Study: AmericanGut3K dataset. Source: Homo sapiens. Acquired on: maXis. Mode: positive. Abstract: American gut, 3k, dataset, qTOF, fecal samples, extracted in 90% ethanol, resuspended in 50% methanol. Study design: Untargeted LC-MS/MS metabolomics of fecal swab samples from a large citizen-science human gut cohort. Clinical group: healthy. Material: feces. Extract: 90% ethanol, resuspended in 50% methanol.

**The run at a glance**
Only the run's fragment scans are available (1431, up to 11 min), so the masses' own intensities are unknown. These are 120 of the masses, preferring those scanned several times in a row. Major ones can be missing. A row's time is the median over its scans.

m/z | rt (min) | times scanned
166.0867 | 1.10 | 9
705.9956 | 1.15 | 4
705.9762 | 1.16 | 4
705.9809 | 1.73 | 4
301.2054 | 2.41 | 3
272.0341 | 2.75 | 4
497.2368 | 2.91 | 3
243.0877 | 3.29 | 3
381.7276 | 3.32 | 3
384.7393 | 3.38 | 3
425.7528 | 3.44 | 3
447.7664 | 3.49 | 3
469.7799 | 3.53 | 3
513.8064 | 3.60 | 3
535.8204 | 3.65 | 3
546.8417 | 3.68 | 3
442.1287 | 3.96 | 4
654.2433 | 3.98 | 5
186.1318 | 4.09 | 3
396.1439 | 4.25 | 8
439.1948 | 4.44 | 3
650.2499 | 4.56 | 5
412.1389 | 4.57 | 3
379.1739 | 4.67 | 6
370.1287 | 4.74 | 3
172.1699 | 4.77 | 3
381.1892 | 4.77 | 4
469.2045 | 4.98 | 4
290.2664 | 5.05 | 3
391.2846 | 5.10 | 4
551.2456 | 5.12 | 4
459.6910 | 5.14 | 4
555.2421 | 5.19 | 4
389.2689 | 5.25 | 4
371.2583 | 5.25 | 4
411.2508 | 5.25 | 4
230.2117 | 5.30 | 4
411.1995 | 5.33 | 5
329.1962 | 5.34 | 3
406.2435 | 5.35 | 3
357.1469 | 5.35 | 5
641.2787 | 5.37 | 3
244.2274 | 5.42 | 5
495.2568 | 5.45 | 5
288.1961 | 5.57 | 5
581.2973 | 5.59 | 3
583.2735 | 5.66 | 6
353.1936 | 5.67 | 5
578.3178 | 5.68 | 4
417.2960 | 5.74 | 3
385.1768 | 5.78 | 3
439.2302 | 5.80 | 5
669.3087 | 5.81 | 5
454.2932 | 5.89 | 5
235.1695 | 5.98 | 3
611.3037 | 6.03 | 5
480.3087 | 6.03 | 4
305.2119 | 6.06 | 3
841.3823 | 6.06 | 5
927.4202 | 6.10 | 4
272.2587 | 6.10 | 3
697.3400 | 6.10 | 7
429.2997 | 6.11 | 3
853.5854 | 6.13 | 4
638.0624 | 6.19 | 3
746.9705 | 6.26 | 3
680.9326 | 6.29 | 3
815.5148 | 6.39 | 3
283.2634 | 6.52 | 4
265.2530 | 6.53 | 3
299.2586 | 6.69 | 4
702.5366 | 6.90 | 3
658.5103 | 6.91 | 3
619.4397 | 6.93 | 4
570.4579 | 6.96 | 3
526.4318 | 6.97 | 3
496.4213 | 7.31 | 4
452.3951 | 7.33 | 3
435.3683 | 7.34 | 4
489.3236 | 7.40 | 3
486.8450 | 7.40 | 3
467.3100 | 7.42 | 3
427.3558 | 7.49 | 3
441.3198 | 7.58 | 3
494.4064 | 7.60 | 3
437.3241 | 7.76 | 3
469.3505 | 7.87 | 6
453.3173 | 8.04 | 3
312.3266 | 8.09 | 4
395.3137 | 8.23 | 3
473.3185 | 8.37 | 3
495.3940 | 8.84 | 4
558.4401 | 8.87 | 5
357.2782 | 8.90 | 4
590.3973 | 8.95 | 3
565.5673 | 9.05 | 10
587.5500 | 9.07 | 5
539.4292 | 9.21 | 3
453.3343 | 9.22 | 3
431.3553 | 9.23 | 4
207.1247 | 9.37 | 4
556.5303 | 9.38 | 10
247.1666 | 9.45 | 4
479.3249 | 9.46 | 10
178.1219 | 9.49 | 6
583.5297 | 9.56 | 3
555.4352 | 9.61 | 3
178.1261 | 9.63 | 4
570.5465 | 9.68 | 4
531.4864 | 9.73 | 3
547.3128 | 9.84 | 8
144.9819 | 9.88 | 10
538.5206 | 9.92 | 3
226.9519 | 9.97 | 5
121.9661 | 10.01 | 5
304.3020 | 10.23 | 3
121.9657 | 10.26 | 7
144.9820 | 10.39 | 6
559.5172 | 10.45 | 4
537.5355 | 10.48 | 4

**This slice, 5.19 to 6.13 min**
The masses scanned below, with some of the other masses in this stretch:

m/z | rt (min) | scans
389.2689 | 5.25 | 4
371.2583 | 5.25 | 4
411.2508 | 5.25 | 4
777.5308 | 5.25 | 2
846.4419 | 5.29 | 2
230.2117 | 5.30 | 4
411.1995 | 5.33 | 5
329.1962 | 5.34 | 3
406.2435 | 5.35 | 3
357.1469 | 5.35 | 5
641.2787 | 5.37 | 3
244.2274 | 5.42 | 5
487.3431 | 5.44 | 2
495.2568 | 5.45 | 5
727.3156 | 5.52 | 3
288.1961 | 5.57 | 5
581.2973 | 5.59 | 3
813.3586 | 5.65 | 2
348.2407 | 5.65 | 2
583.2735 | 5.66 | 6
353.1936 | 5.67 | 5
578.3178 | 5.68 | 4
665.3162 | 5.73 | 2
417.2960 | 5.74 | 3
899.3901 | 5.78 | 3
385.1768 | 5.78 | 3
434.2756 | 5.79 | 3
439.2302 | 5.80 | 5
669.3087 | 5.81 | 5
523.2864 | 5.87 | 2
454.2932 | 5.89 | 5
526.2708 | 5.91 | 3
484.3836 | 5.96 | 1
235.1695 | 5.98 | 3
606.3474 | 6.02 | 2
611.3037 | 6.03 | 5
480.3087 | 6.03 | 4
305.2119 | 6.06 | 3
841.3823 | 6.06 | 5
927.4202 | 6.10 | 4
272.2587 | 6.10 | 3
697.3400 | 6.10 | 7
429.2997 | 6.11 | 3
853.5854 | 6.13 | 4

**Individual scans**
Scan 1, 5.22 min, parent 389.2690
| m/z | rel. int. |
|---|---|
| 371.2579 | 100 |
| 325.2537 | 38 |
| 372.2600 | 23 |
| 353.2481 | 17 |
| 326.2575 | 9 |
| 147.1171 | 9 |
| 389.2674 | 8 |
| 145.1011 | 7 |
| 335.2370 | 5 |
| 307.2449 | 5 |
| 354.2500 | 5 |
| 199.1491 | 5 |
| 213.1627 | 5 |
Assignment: The ion is C24H37O4+. Confidence 1.00. Class: Steroids and steroid derivatives.
Peak assignments: m/z 389.2674 C24H37O4+ (precursor) | m/z 371.2579 C24H35O3+ | m/z 353.2481 C24H33O2+ | m/z 335.2370 C24H31O+ | m/z 325.2537 C23H33O+ | m/z 213.1627 C16H21+ | m/z 147.1171 C11H15+ | m/z 145.1011 C11H13+

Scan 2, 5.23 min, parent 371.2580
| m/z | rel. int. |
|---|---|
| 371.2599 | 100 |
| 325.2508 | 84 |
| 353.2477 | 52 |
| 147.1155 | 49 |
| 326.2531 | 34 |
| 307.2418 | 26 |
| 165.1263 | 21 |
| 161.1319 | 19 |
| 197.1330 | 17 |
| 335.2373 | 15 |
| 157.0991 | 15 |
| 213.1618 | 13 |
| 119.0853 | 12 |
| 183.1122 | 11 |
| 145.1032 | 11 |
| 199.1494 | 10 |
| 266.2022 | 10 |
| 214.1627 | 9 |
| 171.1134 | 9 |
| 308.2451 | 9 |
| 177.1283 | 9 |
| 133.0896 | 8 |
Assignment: The ion is C24H35O3+. Confidence 1.00. Class: Steroids and steroid derivatives.
Peak assignments: m/z 371.2599 C24H35O3+ (precursor) | m/z 353.2477 C24H33O2+ | m/z 335.2373 C24H31O+ | m/z 325.2508 C23H33O+ | m/z 307.2418 C23H31+ | m/z 266.2022 C20H26+• | m/z 197.1330 C15H17+ | m/z 165.1263 C11H17O+ | m/z 161.1319 C12H17+ | m/z 147.1155 C11H15+ | m/z 119.0853 C9H11+

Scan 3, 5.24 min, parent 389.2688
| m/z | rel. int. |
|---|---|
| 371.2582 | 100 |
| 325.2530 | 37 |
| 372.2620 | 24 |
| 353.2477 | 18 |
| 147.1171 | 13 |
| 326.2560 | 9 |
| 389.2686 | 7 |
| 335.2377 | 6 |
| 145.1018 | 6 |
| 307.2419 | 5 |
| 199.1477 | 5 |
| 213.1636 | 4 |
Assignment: The ion is C24H37O4+. Confidence 1.00. Class: Steroids and steroid derivatives.
Peak assignments: m/z 389.2686 C24H37O4+ (precursor) | m/z 371.2582 C24H35O3+ | m/z 353.2477 C24H33O2+ | m/z 335.2377 C24H31O+ | m/z 325.2530 C23H33O+ | m/z 307.2419 C23H31+ | m/z 213.1636 C16H21+ | m/z 199.1477 C15H19+ | m/z 147.1171 C11H15+ | m/z 145.1018 C11H13+

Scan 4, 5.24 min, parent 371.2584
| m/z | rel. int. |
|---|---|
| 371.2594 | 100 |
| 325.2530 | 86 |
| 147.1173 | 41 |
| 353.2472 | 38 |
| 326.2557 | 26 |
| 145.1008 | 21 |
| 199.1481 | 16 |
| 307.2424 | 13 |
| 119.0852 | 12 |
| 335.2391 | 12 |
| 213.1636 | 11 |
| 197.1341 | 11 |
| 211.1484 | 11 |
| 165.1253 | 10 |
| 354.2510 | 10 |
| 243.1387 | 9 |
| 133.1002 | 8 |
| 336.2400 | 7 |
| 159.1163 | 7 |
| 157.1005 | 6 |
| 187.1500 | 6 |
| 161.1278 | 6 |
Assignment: The ion is C24H35O3+. Confidence 1.00. Class: Steroids and steroid derivatives.
Peak assignments: m/z 371.2594 C24H35O3+ (precursor) | m/z 353.2472 C24H33O2+ | m/z 325.2530 C23H33O+ | m/z 307.2424 C23H31+ | m/z 243.1387 C16H19O2+ | m/z 213.1636 C16H21+ | m/z 211.1484 C16H19+ | m/z 199.1481 C15H19+ | m/z 159.1163 C12H15+ | m/z 157.1005 C12H13+ | m/z 147.1173 C11H15+ | m/z 145.1008 C11H13+ | m/z 133.1002 C10H13+ | m/z 119.0852 C9H11+

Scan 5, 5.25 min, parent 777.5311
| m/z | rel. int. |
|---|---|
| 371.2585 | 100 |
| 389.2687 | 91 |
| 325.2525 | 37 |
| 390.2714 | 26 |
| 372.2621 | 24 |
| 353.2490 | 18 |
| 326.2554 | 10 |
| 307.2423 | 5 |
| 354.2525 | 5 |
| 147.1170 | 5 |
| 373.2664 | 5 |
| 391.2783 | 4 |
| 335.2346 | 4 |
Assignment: The ion is C48H73O8+. Confidence 1.00. Class: Steroids and steroid derivatives.
Peak assignments: m/z 389.2687 C24H37O4+ | m/z 371.2585 C24H35O3+ | m/z 353.2490 C24H33O2+ | m/z 335.2346 C24H31O+ | m/z 325.2525 C23H33O+ | m/z 307.2423 C23H31+ | m/z 147.1170 C11H15+

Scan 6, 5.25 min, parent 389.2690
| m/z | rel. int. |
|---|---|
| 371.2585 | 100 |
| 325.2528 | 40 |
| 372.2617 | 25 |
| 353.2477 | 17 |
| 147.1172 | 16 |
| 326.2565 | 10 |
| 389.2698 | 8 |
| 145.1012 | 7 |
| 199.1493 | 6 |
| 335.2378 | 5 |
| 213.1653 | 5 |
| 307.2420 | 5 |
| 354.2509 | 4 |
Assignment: The ion is C24H37O4+. Confidence 1.00. Class: Steroids and steroid derivatives.
Peak assignments: m/z 389.2698 C24H37O4+ (precursor) | m/z 371.2585 C24H35O3+ | m/z 353.2477 C24H33O2+ | m/z 335.2378 C24H31O+ | m/z 325.2528 C23H33O+ | m/z 307.2420 C23H31+ | m/z 147.1172 C11H15+ | m/z 145.1012 C11H13+

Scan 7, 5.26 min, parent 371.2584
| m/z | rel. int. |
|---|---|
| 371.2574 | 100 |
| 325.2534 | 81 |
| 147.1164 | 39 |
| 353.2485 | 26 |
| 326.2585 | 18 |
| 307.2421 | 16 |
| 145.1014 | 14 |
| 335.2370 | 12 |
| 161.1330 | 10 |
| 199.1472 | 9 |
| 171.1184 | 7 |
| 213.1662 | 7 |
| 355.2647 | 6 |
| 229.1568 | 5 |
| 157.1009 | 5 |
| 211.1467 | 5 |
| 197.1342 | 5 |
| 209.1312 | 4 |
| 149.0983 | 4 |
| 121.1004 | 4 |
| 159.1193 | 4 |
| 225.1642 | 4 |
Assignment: The ion is C24H35O3+. Confidence 1.00. Class: Steroids and steroid derivatives.
Peak assignments: m/z 371.2574 C24H35O3+ (precursor) | m/z 353.2485 C24H33O2+ | m/z 335.2370 C24H31O+ | m/z 325.2534 C23H33O+ | m/z 307.2421 C23H31+ | m/z 229.1568 C16H21O+ | m/z 225.1642 C17H21+ | m/z 211.1467 C16H19+ | m/z 209.1312 C16H17+ | m/z 199.1472 C15H19+ | m/z 161.1330 C12H17+ | m/z 157.1009 C12H13+ | m/z 147.1164 C11H15+ | m/z 145.1014 C11H13+ | m/z 121.1004 C9H13+

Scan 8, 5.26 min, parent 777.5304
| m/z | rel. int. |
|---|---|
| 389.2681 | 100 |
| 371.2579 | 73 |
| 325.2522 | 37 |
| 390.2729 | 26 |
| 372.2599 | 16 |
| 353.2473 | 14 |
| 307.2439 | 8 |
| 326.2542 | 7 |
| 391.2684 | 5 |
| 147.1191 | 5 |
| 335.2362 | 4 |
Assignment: The ion is C48H73O8+. Confidence 1.00. Class: Steroids and steroid derivatives.
Peak assignments: m/z 391.2684 C20H39O7+ | m/z 389.2681 C24H37O4+ | m/z 371.2579 C24H35O3+ | m/z 353.2473 C24H33O2+ | m/z 335.2362 C24H31O+ | m/z 325.2522 C23H33O+

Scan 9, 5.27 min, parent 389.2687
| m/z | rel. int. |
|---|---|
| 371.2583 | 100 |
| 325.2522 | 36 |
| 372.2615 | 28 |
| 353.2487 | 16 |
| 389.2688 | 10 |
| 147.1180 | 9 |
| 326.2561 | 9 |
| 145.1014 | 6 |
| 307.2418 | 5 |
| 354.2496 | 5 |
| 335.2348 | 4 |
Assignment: The ion is C24H37O4+. Confidence 1.00. Class: Steroids and steroid derivatives.
Peak assignments: m/z 389.2688 C24H37O4+ (precursor) | m/z 371.2583 C24H35O3+ | m/z 353.2487 C24H33O2+ | m/z 335.2348 C24H31O+ | m/z 325.2522 C23H33O+ | m/z 307.2418 C23H31+ | m/z 145.1014 C11H13+

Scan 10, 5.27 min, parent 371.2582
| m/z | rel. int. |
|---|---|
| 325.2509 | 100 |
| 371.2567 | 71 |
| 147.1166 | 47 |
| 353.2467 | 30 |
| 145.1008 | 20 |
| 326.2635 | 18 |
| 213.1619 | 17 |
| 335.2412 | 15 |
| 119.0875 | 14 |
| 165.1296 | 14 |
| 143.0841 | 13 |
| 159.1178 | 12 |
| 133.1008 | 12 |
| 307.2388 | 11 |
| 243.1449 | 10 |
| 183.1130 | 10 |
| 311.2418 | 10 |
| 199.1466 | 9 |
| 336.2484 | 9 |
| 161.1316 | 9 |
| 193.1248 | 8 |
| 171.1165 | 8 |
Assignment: The ion is C24H35O3+. Confidence 1.00.
Peak assignments: m/z 371.2567 C24H35O3+ (precursor) | m/z 353.2467 C24H33O2+ | m/z 325.2509 C23H33O+ | m/z 199.1466 C15H19+ | m/z 171.1165 C13H15+ | m/z 161.1316 C12H17+ | m/z 147.1166 C11H15+ | m/z 145.1008 C11H13+ | m/z 133.1008 C10H13+

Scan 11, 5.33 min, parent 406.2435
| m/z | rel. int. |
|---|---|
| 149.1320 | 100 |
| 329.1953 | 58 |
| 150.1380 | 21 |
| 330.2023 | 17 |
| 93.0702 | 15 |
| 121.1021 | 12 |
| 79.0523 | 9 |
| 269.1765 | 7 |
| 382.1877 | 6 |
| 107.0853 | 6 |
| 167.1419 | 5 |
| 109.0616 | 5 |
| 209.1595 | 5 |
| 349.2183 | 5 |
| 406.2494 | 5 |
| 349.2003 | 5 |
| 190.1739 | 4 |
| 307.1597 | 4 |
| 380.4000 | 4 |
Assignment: Ion C19H36NO8+, likely [M+NH4]+ of C19H32O8; structure open. Confidence 0.94. Class: Carboxylic acids and derivatives.
Peak assignments: m/z 329.1953 C17H29O6+ | m/z 167.1419 C11H19O+ | m/z 149.1320 C11H17+ | m/z 107.0853 C8H11+ | m/z 93.0702 C7H9+

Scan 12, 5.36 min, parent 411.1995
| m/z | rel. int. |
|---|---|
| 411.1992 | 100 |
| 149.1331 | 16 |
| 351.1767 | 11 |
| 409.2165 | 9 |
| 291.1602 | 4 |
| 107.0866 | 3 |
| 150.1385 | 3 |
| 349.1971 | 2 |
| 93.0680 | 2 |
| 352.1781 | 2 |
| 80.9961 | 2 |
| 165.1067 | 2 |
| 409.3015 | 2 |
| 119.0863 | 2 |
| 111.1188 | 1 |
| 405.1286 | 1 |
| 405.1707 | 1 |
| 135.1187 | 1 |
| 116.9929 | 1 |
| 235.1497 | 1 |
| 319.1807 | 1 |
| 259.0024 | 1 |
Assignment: Elutes with scan 11, and the two masses fit one molecule, C19H32O8, as [M+NH4]+ there and [M+Na]+ here. So this ion is probably C19H32NaO8+.
Peak assignments: m/z 411.1992 C19H32NaO8+ (precursor) | m/z 351.1767 C17H28NaO6+ | m/z 349.1971 C18H30NaO5+ | m/z 291.1602 C17H23O4+ | m/z 149.1331 C11H17+ | m/z 119.0863 C9H11+ | m/z 80.9961 C4HO2+

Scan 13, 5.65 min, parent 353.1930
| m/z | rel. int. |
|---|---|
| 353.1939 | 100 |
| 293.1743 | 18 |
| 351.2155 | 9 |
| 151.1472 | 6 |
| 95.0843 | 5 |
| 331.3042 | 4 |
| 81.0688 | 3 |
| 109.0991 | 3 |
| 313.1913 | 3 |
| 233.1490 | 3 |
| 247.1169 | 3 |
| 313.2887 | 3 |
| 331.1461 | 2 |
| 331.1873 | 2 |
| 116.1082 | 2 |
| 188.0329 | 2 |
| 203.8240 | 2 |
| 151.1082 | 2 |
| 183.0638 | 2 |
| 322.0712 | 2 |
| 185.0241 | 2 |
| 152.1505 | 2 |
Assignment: The ion is C17H30NaO6+. Confidence 0.93.
Peak assignments: m/z 353.1939 C17H30NaO6+ (precursor) | m/z 293.1743 C17H25O4+ | m/z 247.1169 C11H19O6+ | m/z 183.0638 C9H11O4+ | m/z 151.1472 C11H19+ | m/z 151.1082 C8H16NaO+ | m/z 95.0843 C7H11+ | m/z 81.0688 C6H9+

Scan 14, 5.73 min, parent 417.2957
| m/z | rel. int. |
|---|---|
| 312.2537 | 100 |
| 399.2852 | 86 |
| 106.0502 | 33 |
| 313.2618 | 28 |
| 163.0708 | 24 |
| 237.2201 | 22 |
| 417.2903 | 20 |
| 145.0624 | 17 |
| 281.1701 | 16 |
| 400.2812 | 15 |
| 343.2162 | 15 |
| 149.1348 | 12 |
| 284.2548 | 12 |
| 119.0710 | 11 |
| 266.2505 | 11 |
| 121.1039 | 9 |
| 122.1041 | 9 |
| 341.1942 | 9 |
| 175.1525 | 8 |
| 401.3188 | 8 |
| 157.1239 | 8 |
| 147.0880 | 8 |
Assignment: Ion C21H41N2O6+, likely [M+H]+ of C21H40N2O6; structure open. Confidence 0.92. Class: Carboxylic acids and derivatives.
Peak assignments: m/z 417.2903 C21H41N2O6+ (precursor) | m/z 399.2852 C21H39N2O5+ | m/z 312.2537 C18H34NO3+ | m/z 281.1701 C11H25N2O6+ | m/z 237.2201 C16H29O+ | m/z 163.0708 C5H11N2O4+ | m/z 119.0710 C5H11O3+ | m/z 106.0502 C3H8NO3+
Structure candidates for C21H40N2O6 [M+H]+, most likely first: 20% CCCCCCCCCCCCCC(O)CC(=O)NCC(=O)NC(CO)C(=O)O (in silico) | 4% CC(C)CCCCCCCCCCC(O)CC(=O)NCC(=O)NC(CO)C(=O)O (in silico) | 76% other

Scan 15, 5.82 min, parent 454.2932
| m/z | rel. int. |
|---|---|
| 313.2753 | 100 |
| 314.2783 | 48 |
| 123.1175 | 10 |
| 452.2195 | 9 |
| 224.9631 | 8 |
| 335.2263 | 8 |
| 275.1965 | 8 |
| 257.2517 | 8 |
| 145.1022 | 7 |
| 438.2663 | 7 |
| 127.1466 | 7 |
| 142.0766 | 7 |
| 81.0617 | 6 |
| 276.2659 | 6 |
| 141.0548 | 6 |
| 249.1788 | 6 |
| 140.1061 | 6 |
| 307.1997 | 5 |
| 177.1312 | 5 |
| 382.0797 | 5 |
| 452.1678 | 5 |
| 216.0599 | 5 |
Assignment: Level 3: LPE 16:0 | C21H44NO7P | [M+H]+. The spectrum gives chain length, not branching or attachment site.
Peak assignments: m/z 141.0548 C7H9O3+ | m/z 140.1061 C8H14NO+ | m/z 123.1175 C9H15+

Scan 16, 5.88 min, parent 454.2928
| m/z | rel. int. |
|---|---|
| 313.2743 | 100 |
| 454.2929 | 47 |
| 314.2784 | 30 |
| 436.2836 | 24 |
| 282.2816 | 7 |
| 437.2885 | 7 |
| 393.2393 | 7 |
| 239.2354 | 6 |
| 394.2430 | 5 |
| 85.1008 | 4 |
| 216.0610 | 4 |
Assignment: lysophosphatidylethanolamine; LPE 16:0; C21H44NO7P; [M+H]+.
Peak assignments: m/z 454.2929 C21H45NO7P+ (precursor) | m/z 436.2836 C21H43NO6P+ | m/z 393.2393 C19H38O6P+ | m/z 313.2743 C19H37O3+ | m/z 239.2354 C16H31O+ | m/z 85.1008 C6H13+

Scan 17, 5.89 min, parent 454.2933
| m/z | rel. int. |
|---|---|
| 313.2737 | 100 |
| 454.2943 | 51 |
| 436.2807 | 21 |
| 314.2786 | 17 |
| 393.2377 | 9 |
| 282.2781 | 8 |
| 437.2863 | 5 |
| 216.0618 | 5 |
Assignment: [M+H]+ of LPE 16:0, C21H44NO7P (rule-based lipid annotation).
Peak assignments: m/z 454.2943 C21H45NO7P+ (precursor) | m/z 436.2807 C21H43NO6P+ | m/z 393.2377 C19H38O6P+ | m/z 313.2737 C19H37O3+ | m/z 282.2781 C18H36NO+ | m/z 216.0618 C5H15NO6P+

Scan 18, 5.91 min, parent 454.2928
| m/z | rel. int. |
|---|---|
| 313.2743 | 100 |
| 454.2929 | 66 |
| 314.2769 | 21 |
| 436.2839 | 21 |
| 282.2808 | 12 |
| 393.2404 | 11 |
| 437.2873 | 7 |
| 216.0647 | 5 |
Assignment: Lipid: LPE 16:0 (C21H44NO7P, [M+H]+). The spectrum gives chain length, not branching or attachment site.
Peak assignments: m/z 454.2929 C21H45NO7P+ (precursor) | m/z 436.2839 C21H43NO6P+ | m/z 393.2404 C19H38O6P+ | m/z 313.2743 C19H37O3+

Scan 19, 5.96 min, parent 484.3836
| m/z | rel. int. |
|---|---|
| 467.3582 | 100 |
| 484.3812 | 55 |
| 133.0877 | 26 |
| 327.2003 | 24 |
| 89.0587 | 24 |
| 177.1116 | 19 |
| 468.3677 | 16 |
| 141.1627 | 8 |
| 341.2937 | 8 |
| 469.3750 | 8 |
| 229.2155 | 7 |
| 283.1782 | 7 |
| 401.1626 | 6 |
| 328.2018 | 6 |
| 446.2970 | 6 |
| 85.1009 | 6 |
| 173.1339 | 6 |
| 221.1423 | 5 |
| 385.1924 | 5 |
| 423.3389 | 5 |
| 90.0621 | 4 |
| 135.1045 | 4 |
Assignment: The ion is C24H54NO8+. Confidence 0.99. Class: Organooxygen compounds.
Peak assignments: m/z 484.3812 C24H54NO8+ (precursor) | m/z 467.3582 C24H51O8+ | m/z 327.2003 C14H31O8+ | m/z 229.2155 C14H29O2+ | m/z 177.1116 C8H17O4+ | m/z 141.1627 C10H21+ | m/z 89.0587 C4H9O2+ | m/z 85.1009 C6H13+

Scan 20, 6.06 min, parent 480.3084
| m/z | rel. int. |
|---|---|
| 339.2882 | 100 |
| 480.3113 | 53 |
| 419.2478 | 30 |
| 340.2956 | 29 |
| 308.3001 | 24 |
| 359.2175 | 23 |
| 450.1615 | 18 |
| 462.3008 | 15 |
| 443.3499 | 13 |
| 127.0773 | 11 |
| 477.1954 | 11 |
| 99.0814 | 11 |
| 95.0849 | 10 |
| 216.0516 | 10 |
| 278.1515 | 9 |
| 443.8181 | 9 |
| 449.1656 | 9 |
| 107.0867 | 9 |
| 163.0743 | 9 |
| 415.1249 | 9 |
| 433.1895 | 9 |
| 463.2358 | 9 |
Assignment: lysophosphatidylethanolamine; LPE 18:1; C23H46NO7P; [M+H]+. Double-bond position and branching are not determined.
Peak assignments: m/z 480.3113 C23H47NO7P+ (precursor) | m/z 359.2175 C15H36O7P+ | m/z 339.2882 C21H39O3+ | m/z 278.1515 C12H25NO4P+ | m/z 163.0743 C10H11O2+ | m/z 95.0849 C7H11+

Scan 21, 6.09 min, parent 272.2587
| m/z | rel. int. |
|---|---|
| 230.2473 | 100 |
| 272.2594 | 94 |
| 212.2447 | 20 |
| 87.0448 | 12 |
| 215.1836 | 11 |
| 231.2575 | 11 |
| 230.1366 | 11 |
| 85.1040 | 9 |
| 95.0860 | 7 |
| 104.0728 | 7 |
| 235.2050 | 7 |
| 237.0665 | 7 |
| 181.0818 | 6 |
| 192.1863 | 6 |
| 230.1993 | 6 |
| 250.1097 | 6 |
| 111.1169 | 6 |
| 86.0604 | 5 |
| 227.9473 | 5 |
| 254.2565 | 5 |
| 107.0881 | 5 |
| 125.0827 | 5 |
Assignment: The ion is C16H34NO2+. Confidence 0.98.
Peak assignments: m/z 272.2594 C16H34NO2+ (precursor) | m/z 230.2473 C14H32NO+ | m/z 111.1169 C8H15+ | m/z 95.0860 C7H11+ | m/z 87.0448 C4H7O2+ | m/z 86.0604 C4H8NO+
Structure candidates, most likely first: 19% Dodecyl methacrylate, C=C(C)C(=O)OCCCCCCCCCCCC as [M+NH4]+ | 13% 2-(Dodecyldimethylammonio)acetate, CCCCCCCCCCCC[N+](C)(C)CC(=O)[O-] as [M+H]+ | 11% N-dodecyl-N-(2-hydroxyethyl)acetamide, CCCCCCCCCCCCN(CCO)C(C)=O as [M+H]+ | 57% other

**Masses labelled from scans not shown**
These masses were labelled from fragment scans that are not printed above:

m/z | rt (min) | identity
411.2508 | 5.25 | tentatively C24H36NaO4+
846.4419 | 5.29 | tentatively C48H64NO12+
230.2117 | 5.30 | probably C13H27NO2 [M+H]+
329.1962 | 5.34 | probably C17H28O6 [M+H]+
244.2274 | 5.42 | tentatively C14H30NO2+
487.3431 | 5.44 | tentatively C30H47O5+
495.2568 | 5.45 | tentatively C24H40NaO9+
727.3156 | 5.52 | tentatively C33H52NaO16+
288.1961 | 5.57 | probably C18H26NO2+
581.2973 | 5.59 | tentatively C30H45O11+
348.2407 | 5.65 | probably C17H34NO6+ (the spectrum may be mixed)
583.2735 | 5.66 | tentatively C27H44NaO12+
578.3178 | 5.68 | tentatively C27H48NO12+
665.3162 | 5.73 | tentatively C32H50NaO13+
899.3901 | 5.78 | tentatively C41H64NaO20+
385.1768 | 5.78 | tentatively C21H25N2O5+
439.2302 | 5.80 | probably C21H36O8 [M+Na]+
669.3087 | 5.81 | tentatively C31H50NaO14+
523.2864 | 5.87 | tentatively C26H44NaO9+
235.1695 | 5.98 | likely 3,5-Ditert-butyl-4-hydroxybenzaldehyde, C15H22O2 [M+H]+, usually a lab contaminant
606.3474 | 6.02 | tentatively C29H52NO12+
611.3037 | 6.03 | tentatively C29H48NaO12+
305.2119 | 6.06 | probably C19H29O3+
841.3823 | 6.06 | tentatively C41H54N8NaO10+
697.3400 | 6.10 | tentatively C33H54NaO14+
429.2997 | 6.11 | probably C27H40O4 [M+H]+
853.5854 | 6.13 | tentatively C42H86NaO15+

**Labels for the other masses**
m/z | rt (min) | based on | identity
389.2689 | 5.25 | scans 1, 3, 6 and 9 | C24H37O4+
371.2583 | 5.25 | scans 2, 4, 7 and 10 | C24H35O3+
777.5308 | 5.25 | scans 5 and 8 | C48H73O8+
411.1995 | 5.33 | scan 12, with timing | probably [M+Na]+ of the molecule that gives 406.2435 (C19H32O8)
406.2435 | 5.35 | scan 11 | probably C19H32O8 [M+NH4]+
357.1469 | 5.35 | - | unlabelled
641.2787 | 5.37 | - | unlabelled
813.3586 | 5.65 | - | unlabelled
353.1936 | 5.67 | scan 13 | C17H30NaO6+
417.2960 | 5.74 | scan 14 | probably C21H40N2O6 [M+H]+
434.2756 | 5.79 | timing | probably [M+NH4]+ of the molecule that gives 439.2302 (C21H36O8)
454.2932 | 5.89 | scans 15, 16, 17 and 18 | LPE 16:0, C21H44NO7P [M+H]+
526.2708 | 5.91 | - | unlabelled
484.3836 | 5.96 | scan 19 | C24H54NO8+
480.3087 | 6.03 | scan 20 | LPE 18:1, C23H46NO7P [M+H]+
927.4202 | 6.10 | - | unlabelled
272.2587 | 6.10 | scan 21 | C16H34NO2+

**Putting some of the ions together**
- At 5.35 min, 2 masses probably come from one molecule, C19H32O8: 406.2435 [M+NH4]+ and 411.1995 [M+Na]+.
- At 5.80 min, 2 masses probably come from one molecule, C21H36O8: 439.2302 [M+Na]+ and 434.2756 [M+NH4]+.